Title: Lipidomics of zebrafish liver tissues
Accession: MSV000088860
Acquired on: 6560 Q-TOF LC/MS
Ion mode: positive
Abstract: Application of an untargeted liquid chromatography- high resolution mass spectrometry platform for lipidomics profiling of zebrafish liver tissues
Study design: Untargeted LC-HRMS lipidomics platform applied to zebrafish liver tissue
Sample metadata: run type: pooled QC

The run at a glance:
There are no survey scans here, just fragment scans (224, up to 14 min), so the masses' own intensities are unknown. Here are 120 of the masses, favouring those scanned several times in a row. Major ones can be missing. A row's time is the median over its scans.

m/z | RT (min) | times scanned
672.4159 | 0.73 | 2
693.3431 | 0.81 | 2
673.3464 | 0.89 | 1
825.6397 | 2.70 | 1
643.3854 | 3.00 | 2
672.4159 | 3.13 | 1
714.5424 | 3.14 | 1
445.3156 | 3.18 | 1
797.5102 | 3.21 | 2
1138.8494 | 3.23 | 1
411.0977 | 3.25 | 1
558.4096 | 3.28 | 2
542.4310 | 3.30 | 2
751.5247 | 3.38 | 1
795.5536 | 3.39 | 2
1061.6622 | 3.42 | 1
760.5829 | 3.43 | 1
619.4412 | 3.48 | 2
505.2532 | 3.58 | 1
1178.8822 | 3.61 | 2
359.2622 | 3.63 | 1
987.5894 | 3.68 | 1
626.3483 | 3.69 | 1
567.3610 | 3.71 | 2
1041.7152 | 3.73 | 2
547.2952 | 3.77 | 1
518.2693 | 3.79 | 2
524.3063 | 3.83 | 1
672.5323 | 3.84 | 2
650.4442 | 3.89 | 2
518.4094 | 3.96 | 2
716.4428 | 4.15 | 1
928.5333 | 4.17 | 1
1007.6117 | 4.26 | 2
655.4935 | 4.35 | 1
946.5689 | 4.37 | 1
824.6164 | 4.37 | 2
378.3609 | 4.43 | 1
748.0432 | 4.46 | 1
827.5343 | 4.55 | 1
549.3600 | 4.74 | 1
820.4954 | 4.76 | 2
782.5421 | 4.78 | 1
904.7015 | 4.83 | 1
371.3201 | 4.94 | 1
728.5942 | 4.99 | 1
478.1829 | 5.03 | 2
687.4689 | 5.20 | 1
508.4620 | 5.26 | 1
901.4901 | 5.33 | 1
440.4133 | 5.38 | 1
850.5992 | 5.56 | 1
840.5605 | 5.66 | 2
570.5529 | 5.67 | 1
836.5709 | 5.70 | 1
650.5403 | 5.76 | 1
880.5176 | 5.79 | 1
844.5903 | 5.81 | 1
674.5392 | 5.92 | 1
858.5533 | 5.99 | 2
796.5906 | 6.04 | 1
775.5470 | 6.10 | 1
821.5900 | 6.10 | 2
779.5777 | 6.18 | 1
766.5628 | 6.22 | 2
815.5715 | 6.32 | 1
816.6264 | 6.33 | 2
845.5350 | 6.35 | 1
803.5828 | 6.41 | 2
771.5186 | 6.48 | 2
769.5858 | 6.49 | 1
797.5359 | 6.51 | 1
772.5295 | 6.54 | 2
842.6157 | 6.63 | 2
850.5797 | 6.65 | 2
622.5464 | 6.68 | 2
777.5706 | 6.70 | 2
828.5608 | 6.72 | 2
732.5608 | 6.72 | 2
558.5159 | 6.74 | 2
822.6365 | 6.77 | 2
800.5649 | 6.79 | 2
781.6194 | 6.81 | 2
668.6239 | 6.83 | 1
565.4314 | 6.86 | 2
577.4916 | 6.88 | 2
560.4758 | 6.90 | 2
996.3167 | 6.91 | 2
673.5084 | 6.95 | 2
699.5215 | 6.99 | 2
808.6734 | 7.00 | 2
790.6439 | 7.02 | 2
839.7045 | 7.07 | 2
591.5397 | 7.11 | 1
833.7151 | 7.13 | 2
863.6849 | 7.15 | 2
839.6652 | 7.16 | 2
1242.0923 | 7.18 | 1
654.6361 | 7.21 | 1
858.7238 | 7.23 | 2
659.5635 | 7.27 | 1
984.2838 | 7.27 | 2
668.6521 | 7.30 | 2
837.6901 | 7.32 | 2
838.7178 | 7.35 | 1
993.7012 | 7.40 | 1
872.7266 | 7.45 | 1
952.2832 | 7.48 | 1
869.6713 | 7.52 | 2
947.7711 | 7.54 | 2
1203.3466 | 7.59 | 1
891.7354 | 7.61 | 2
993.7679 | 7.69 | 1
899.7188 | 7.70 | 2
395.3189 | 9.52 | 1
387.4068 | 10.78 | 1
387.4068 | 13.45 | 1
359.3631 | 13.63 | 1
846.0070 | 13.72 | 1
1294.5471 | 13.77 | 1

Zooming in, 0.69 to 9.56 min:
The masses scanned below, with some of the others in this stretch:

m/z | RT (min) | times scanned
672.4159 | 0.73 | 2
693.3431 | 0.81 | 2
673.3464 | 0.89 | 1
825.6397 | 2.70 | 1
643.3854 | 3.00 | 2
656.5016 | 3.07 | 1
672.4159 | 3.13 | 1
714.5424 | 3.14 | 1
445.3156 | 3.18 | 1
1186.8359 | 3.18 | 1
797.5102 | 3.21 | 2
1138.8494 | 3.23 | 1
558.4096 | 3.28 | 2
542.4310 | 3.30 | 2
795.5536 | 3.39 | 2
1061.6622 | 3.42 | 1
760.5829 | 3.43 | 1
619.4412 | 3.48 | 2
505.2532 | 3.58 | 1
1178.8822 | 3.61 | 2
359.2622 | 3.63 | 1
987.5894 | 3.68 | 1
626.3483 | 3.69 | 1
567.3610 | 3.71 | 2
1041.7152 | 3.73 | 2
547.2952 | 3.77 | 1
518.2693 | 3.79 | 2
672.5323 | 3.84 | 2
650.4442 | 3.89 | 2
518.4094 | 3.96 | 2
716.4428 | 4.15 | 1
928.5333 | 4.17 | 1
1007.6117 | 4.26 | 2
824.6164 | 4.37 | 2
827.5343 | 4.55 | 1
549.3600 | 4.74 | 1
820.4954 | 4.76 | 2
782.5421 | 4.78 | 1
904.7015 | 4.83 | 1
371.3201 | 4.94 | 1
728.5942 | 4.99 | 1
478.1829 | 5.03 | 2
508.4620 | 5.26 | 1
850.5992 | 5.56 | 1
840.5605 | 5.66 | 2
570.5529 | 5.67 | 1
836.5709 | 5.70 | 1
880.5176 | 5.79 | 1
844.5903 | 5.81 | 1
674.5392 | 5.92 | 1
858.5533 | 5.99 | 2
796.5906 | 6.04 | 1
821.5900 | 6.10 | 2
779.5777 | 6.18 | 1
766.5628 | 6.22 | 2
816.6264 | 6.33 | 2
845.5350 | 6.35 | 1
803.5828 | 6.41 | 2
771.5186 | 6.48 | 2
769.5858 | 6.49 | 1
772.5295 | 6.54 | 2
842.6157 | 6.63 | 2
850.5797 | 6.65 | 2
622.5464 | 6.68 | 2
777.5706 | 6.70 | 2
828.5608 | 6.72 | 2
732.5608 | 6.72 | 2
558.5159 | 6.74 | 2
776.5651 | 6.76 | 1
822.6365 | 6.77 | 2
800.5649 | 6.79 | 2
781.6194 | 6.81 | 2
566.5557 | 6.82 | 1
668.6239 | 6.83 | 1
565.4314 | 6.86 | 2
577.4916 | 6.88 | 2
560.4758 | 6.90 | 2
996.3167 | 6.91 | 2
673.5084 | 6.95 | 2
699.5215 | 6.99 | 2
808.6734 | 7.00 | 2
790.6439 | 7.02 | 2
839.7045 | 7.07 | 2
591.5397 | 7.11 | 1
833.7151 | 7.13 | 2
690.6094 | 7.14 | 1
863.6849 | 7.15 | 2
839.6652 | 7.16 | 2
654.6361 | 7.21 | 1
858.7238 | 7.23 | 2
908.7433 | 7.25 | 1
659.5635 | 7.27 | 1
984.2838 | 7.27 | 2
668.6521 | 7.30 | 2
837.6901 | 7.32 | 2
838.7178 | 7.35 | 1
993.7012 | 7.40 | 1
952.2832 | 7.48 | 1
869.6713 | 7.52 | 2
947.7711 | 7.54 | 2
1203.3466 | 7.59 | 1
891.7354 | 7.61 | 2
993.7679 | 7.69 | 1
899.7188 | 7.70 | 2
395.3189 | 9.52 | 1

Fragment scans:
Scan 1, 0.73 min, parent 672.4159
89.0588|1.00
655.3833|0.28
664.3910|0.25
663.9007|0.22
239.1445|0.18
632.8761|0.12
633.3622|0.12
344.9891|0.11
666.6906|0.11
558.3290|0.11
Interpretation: Mass differences fit NH3 to 655.3833. Low-mass fragments fit 89.0588 C4H9O2+. Often a marker: 89.0588 (polyethylene glycol unit); isomers are possible. Formula: undetermined. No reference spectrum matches.

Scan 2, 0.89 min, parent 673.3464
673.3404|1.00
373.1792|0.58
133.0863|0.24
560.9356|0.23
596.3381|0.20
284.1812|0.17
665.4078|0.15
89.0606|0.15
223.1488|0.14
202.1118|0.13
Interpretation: Low-mass fragments fit 133.0863 C6H13O3+, 89.0606 C4H9O2+. Often a marker: 133.0863 (polyethylene glycol unit), 89.0606 (polyethylene glycol unit); isomers are possible. Formula: undetermined. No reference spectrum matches.

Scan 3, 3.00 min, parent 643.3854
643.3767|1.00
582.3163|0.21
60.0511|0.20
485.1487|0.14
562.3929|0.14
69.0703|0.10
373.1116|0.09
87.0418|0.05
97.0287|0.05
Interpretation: Low-mass fragments fit 97.0287 C5H5O2+, 69.0703 C5H9+. Formula: undetermined. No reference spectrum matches.

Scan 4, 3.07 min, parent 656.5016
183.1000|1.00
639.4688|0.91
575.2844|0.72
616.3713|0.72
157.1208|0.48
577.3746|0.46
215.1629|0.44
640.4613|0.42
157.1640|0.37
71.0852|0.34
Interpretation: Mass differences fit NH3 to 639.4688. Low-mass fragments fit 71.0852 C5H11+. Formula: undetermined. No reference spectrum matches.

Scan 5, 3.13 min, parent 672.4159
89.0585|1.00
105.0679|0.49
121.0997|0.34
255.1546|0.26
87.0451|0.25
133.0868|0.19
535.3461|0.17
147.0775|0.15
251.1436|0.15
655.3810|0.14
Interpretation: Mass differences fit NH3 to 655.3810. Low-mass fragments fit 133.0868 C6H13O3+. Often a marker: 133.0868 (polyethylene glycol unit); isomers are possible. Formula: undetermined. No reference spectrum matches.

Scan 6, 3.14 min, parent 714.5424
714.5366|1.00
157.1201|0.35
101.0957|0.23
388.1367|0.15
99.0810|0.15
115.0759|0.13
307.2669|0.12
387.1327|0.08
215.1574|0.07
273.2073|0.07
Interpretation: Low-mass fragments fit 115.0759 C6H11O2+, 99.0810 C6H11O+. Formula: undetermined. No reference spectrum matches.

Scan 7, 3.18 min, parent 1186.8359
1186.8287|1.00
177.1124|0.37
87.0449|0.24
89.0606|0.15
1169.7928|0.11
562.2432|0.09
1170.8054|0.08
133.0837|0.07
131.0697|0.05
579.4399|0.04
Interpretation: Low-mass fragments fit 89.0606 C4H9O2+, 87.0449 C4H7O2+. Often a marker: 89.0606 (polyethylene glycol unit); isomers are possible. Formula: undetermined. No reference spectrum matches.

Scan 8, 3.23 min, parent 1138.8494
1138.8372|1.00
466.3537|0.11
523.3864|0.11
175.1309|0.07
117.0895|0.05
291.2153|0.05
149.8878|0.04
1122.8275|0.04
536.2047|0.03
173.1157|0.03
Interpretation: Ion formula C57H120NO20+; adduct and structure open. A better scan would help confirm this.

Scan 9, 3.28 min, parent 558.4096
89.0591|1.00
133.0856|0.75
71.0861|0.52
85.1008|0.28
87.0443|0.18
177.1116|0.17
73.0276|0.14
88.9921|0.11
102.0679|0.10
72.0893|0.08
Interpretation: Low-mass fragments fit 89.0591 C4H9O2+, 87.0443 C4H7O2+, 85.1008 C6H13+, 73.0276 C3H5O2+, 71.0861 C5H11+. Often a marker: 89.0591 (polyethylene glycol unit); isomers are possible. Formula: undetermined. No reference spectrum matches.

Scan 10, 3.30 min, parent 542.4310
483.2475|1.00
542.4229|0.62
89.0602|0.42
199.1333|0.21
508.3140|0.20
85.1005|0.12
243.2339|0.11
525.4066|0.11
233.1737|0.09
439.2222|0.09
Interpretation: Low-mass fragments fit 89.0602 C4H9O2+, 85.1005 C6H13+. Often a marker: 89.0602 (polyethylene glycol unit); isomers are possible. Formula: undetermined. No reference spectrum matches.

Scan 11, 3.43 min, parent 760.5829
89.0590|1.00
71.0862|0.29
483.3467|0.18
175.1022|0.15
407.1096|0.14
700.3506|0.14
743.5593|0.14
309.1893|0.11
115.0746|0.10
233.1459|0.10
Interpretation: Low-mass fragments fit 89.0590 C4H9O2+, 71.0862 C5H11+. Often a marker: 89.0590 (polyethylene glycol unit); isomers are possible. Formula: undetermined. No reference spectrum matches.

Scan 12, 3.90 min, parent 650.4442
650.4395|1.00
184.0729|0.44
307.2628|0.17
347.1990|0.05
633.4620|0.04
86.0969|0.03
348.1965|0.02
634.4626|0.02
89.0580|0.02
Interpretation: Tentative composition C33H65NO9P+. Confidence 0.85. Likely class: Glycerophospholipids.
Assigned peaks:
  m/z 86.0969 C5H12N+
  m/z 184.0729 C5H15NO4P+
  m/z 307.2628 C20H35O2+
  m/z 348.1965 C23H26NO2+
  m/z 650.4395 precursor

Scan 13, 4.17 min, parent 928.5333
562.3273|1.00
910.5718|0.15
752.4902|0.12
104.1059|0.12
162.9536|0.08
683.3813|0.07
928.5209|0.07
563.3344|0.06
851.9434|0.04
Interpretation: Mass differences fit C6H8O6 to 752.4902. Low-mass fragments fit 104.1059 C5H14NO+. Formula: undetermined. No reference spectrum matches.

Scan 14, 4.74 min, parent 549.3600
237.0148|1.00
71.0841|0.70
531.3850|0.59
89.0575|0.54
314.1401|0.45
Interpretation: Tentative composition C28H54O8P+.

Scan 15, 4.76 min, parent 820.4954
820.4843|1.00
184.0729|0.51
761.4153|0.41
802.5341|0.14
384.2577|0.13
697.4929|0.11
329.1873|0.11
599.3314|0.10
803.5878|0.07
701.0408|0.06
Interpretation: Tentative composition C43H76KNO9P+.
Assigned peaks:
  m/z 761.4153 C40H67KO9P+ (loss of C3H9N)
  m/z 820.4843 precursor

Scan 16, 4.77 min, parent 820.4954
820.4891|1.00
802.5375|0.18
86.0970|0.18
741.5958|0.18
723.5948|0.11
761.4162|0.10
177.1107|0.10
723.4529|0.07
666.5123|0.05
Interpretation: Tentative composition C43H76KNO9P+. This ion alone may not settle the call.

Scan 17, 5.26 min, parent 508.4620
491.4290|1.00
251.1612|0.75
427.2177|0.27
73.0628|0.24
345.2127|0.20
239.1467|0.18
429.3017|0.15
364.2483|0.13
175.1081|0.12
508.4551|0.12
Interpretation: Tentative composition C28H62NO6+. Some main peaks are unassigned, so the spectrum may be mixed.

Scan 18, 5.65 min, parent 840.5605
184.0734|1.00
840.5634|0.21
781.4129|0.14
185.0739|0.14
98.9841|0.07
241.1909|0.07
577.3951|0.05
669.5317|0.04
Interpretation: Precursor ion composition C49H79NO8P+; no structure assigned.
Assigned peaks:
  m/z 98.9841 H4O4P+
  m/z 184.0734 C5H15NO4P+

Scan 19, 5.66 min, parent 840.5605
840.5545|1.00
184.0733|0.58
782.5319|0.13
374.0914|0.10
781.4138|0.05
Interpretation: Tentative composition C49H79NO8P+. Confidence 0.66. Likely class: Glycerophospholipids.
Assigned peaks:
  m/z 184.0733 C5H15NO4P+
  m/z 840.5545 precursor
Candidates for C49H78NO8P [M+H]+, with the chance of each:
  CCC=CCC=CCC=CCC=CCC=CCCCCCC(=O)OC(COC(=O)CCCC=CCC=CCC=CCC=CCC=CCC)COP(=O)(O)OCCN(C)C 10%
  CCC=CCC=CCC=CCC=CCC=CCCCCCC(=O)OCC(COP(=O)(O)OCCN(C)C)OC(=O)CCCC=CCC=CCC=CCC=CCC=CCC 4%
  something else 86%

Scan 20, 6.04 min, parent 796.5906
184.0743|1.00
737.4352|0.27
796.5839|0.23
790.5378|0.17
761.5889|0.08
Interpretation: Ion formula C45H83NO8P+; adduct and structure open. Confidence 0.95. Likely class: Glycerophospholipids.

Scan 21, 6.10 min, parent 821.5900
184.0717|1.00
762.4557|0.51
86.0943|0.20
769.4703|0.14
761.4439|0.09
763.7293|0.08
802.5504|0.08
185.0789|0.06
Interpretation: Tentatively the lipid PC 38:7 (C46H78NO8P, [M+NH4]+). Confidence 0.67.

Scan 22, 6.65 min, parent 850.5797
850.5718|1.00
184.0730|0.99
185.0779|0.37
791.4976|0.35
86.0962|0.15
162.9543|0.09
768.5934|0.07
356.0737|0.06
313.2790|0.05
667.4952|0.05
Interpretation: Mass differences fit C3H9N to 791.4976. Low-mass fragments fit 86.0962 C5H12N+. Formula: undetermined. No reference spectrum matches.

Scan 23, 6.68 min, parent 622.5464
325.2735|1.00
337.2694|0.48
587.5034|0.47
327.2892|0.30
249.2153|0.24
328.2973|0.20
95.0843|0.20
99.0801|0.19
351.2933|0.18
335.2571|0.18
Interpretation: Ion formula C38H72NO5+; adduct and structure open. Confidence 1.00. Likely class: Glycerolipids.
Assigned peaks:
  m/z 99.0801 C6H11O+
  m/z 325.2735 C20H37O3+
  m/z 327.2892 C20H39O3+
  m/z 335.2571 C21H35O3+
  m/z 587.5034 C38H67O4+ (loss of H2O + NH3)

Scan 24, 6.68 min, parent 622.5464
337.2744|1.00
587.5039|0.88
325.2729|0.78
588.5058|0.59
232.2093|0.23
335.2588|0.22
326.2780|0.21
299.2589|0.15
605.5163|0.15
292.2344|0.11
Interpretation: The fragments point to diacylglycerol: DG 17:1_18:2, C38H68O5, [M+NH4]+.
Assigned peaks:
  m/z 299.2589 C18H35O3+
  m/z 325.2729 C20H37O3+
  m/z 335.2588 C21H35O3+
  m/z 337.2744 C21H37O3+
  m/z 587.5039 C38H67O4+ (loss of H2O + NH3)
  m/z 605.5163 C38H69O5+ (loss of NH3)

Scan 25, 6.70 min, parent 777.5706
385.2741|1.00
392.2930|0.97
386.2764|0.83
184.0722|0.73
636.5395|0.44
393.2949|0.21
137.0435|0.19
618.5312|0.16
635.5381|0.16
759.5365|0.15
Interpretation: Probably PE O-40:7, C45H78NO7P, as [M+H]+. What was isolated is the M+1 isotope of that ion. Confidence 0.77.

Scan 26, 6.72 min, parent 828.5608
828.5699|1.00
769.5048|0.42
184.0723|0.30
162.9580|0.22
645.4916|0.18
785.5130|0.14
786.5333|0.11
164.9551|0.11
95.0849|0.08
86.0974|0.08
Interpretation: Level 3: PC 40:9 | C48H78NO8P | [M+H]+. Sum composition; the individual chains are not resolved.
Assigned peaks:
  m/z 86.0974 C5H12N+
  m/z 95.0849 C7H11+
  m/z 184.0723 C5H15NO4P+
  m/z 769.5048 C45H72NO7P+•
  m/z 785.5130 C46H74O8P+ (loss of C2H5N)

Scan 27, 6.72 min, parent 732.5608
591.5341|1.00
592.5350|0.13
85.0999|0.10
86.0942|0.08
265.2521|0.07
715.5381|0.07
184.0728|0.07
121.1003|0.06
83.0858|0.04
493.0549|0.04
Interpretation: Ion formula C40H79NO8P+; adduct and structure open. Confidence 1.00. Likely class: Glycerophospholipids.
Assigned peaks:
  m/z 83.0858 C6H11+
  m/z 121.1003 C9H13+
  m/z 184.0728 C5H15NO4P+
  m/z 265.2521 C18H33O+
  m/z 591.5341 C38H71O4+

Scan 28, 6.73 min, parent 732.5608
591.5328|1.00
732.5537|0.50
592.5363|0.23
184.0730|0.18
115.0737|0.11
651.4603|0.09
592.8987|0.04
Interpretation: Fragments are those of a phosphatidylethanolamine. Mass fits PE 35:1, C40H78NO8P, as [M+H]+.
Assigned peaks:
  m/z 591.5328 C38H71O4+
  m/z 732.5537 precursor

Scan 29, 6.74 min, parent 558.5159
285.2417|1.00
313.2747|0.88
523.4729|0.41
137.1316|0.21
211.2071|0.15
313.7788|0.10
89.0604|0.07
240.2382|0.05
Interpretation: Level 3: DG 14:0_16:0 | C33H64O5 | [M+NH4]+.
Assigned peaks:
  m/z 137.1316 C10H17+
  m/z 285.2417 C17H33O3+
  m/z 313.2747 C19H37O3+
  m/z 523.4729 C33H63O4+ (loss of H2O + NH3)

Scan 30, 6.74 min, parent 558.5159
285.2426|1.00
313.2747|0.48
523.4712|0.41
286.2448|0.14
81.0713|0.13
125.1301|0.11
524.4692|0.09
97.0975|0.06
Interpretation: Lipid: DG 14:0_16:0 (C33H64O5, [M+NH4]+).
Assigned peaks:
  m/z 285.2426 C17H33O3+
  m/z 313.2747 C19H37O3+
  m/z 523.4712 C33H63O4+ (loss of H2O + NH3)
  m/z 524.4692 C32H62NO4+

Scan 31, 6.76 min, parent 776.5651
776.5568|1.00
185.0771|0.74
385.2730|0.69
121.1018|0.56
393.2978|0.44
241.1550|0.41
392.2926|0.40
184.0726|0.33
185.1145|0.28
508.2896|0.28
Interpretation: Ion formula C45H79NO7P+; adduct and structure open. Confidence 1.00. Likely class: Glycerophospholipids.
Assigned peaks:
  m/z 121.1018 C9H13+
  m/z 184.0726 C5H15NO4P+
  m/z 241.1550 C10H26O4P+
  m/z 393.2978 C24H41O4+
  m/z 776.5568 precursor

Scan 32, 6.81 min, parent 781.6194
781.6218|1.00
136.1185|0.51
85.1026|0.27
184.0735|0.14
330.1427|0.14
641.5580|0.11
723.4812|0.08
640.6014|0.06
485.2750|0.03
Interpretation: Tentative composition C43H87N2NaO6P+. This ion alone may not settle the call.

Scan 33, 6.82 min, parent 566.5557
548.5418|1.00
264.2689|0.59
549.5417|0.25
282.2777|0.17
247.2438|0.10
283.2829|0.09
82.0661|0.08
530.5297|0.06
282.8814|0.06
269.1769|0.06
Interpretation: The fragments point to ceramide: Cer 18:1;O2/18:0, C36H71NO3, [M+H]+. Double-bond positions are not determined.
Assigned peaks:
  m/z 264.2689 C18H34N+
  m/z 282.2777 C18H36NO+
  m/z 530.5297 C36H68NO+ (loss of 2 H2O)
  m/z 548.5418 C36H70NO2+ (loss of H2O)

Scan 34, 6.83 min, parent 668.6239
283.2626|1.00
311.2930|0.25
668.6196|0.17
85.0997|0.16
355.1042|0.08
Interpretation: Ion formula C41H82NO5+; adduct and structure open. Confidence 0.93.
Assigned peaks:
  m/z 283.2626 C18H35O2+
  m/z 311.2930 C20H39O2+
  m/z 668.6196 precursor

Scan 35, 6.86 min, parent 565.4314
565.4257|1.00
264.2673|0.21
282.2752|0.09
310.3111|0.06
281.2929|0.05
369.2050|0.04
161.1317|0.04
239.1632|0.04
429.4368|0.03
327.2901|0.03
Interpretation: Tentative composition C32H62NaO4S+. This ion alone may not settle the call.

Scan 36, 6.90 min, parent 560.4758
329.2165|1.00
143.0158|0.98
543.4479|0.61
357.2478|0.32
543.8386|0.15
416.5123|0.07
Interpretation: Tentative composition C32H66NO4S+. A better scan would help confirm this.

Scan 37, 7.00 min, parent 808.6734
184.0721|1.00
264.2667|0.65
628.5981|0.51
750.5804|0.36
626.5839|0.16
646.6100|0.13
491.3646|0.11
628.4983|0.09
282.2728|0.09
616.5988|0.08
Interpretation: hexosylceramide; HexCer 18:1;O2/24:2; C48H89NO8; [M+H]+. Double-bond positions are not determined.
Assigned peaks:
  m/z 264.2667 C18H34N+
  m/z 616.5988 C41H78NO2+
  m/z 646.6100 C42H80NO3+

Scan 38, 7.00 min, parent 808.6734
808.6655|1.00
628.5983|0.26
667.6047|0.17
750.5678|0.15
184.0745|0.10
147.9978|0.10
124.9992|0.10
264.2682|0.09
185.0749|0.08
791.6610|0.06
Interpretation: Level 3: HexCer 18:1;O2/24:2 | C48H89NO8 | [M+H]+. Double-bond positions are not determined.
Assigned peaks:
  m/z 264.2682 C18H34N+
  m/z 667.6047 C45H79O3+
  m/z 791.6610 C48H89NO7+•
  m/z 808.6655 precursor

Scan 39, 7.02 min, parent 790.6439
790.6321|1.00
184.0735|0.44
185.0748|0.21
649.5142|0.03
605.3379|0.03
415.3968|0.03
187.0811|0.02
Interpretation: Tentative composition C44H89NO8P+. A better scan would help confirm this. Confidence 0.84.
Assigned peaks:
  m/z 184.0735 C5H15NO4P+
  m/z 649.5142 C36H74O7P+
  m/z 790.6321 precursor

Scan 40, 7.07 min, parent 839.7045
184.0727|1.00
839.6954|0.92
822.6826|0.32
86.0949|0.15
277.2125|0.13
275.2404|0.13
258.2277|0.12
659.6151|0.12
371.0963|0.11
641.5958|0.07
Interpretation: [M+H]+ of SM 44:3;O2, C49H95N2O6P (rule-based lipid annotation). Sum composition; the individual chains are not resolved.
Assigned peaks:
  m/z 184.0727 C5H15NO4P+
  m/z 839.6954 precursor

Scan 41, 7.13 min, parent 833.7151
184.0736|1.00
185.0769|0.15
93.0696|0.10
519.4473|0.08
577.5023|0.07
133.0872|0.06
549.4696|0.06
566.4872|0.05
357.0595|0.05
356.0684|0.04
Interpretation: Probably PC O-39:1, C47H94NO7P, as [M+NH4]+. A better scan would help confirm this. Confidence 0.74.
Assigned peaks:
  m/z 93.0696 C7H9+
  m/z 184.0736 C5H15NO4P+
  m/z 566.4872 C31H69NO5P+

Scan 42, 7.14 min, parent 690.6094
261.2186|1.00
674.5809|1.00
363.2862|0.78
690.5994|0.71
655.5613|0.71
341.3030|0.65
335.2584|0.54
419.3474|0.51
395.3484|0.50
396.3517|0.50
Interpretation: Level 4: C43H80NO5+.
Assigned peaks:
  m/z 335.2584 C21H35O3+
  m/z 341.3030 C21H41O3+
  m/z 655.5613 C43H75O4+ (loss of H2O + NH3)
  m/z 674.5809 C43H78O5+•
  m/z 690.5994 precursor

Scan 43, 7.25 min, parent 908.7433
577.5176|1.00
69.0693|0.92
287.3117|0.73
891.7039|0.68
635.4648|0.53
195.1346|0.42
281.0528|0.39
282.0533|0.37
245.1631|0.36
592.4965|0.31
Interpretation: Low-mass fragments fit 69.0693 C5H9+. Formula: undetermined. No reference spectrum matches.

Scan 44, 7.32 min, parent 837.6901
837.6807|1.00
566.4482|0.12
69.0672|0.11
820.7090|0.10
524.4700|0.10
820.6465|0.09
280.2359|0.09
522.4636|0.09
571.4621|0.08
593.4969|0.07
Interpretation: Tentative composition C47H95N2NaO6P+. A better scan would help confirm this.

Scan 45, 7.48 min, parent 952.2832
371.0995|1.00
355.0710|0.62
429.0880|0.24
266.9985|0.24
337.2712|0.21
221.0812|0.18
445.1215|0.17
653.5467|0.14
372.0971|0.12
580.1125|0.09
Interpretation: Likely siloxane background ion. Confidence 0.95.

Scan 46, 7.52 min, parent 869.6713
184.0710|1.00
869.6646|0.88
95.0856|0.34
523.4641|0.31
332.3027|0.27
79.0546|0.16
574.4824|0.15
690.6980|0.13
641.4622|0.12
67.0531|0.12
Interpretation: Low-mass fragments fit 95.0856 C7H11+, 79.0546 C6H7+. Formula: undetermined. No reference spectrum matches.

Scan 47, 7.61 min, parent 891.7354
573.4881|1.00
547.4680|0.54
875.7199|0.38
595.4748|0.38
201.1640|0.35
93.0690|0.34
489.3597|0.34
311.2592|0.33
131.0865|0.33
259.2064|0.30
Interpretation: Low-mass fragments fit 131.0865 C10H11+, 93.0690 C7H9+. Formula: undetermined. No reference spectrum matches.

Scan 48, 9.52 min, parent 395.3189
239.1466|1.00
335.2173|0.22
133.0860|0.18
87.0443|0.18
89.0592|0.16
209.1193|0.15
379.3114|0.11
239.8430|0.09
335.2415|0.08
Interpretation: Low-mass fragments fit 89.0592 C4H9O2+, 87.0443 C4H7O2+. Often a marker: 89.0592 (polyethylene glycol unit); isomers are possible. Formula: undetermined. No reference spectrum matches.

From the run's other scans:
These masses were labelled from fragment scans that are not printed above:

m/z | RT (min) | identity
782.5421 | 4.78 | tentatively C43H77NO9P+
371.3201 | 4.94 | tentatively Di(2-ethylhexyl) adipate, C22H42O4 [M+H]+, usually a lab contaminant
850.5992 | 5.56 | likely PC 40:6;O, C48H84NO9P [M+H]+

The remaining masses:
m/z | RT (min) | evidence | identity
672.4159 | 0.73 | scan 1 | unknown
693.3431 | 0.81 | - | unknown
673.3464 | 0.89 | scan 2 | unknown
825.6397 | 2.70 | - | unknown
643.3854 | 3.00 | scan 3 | unknown
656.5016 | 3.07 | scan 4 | unknown
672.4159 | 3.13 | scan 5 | unknown
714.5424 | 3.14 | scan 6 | unknown
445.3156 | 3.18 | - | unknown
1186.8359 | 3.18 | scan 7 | unknown
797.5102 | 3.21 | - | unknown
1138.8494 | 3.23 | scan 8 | probably C57H120NO20+
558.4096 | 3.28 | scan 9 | unknown
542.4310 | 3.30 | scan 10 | unknown
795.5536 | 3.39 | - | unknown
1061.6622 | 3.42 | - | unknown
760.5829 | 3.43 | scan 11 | unknown
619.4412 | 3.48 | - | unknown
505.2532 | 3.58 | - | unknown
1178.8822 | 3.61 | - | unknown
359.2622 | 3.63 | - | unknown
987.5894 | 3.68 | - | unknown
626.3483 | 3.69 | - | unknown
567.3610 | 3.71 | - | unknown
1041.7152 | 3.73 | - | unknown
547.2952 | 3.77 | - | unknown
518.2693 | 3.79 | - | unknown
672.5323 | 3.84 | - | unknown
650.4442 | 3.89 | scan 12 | tentatively C33H65NO9P+
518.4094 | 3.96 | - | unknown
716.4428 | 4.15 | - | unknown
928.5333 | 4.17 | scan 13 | unknown
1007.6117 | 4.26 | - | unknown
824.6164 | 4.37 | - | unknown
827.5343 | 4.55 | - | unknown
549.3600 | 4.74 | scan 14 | tentatively C28H54O8P+
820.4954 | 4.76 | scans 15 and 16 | tentatively C43H76KNO9P+
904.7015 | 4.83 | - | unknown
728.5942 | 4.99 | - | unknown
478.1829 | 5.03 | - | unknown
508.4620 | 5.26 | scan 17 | tentatively C28H62NO6+ (the spectrum may be mixed)
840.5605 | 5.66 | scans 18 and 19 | C49H79NO8P+
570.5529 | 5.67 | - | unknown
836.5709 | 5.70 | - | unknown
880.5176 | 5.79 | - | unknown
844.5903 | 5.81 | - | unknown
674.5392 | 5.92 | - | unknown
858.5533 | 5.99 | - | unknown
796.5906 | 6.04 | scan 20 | C45H83NO8P+
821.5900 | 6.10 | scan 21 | tentatively PC 38:7, C46H78NO8P [M+NH4]+
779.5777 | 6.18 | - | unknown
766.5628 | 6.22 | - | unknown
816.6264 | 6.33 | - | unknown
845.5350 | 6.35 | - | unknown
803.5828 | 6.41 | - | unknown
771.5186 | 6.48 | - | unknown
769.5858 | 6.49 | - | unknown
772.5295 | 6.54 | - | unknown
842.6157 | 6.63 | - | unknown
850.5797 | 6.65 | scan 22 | unknown
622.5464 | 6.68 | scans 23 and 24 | DG 17:1_18:2, C38H68O5 [M+NH4]+
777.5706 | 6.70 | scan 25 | perhaps an isotope peak of C45H79NO7P+
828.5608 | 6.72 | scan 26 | PC 40:9, C48H78NO8P [M+H]+
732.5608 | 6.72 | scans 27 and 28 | PE 35:1, C40H78NO8P [M+H]+
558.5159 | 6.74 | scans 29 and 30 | DG 14:0_16:0, C33H64O5 [M+NH4]+
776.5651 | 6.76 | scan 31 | C45H79NO7P+
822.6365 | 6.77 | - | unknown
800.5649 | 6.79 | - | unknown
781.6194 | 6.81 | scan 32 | tentatively C43H87N2NaO6P+
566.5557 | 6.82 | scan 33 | Cer 18:1;O2/18:0, C36H71NO3 [M+H]+
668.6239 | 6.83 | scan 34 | C41H82NO5+
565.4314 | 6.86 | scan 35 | tentatively C32H62NaO4S+
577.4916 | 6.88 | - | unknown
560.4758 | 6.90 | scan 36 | tentatively C32H66NO4S+
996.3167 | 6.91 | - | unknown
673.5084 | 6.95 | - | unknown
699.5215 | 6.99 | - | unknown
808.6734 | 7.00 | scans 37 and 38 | HexCer 18:1;O2/24:2, C48H89NO8 [M+H]+
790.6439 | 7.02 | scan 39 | tentatively C44H89NO8P+
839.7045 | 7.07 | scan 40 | SM 44:3;O2, C49H95N2O6P [M+H]+
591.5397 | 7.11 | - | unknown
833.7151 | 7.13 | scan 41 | likely PC O-39:1, C47H94NO7P [M+NH4]+
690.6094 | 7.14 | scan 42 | C43H80NO5+
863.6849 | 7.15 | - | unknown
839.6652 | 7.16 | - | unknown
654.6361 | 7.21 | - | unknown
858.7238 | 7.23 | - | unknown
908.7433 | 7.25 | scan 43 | unknown
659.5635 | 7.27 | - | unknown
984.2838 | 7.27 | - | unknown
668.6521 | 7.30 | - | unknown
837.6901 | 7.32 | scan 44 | tentatively C47H95N2NaO6P+
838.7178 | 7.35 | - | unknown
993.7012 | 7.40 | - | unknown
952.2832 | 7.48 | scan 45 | probably a siloxane background ion
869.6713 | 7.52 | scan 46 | unknown
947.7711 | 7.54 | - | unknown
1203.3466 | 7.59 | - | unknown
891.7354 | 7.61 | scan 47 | unknown
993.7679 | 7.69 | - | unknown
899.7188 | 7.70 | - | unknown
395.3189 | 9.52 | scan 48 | unknown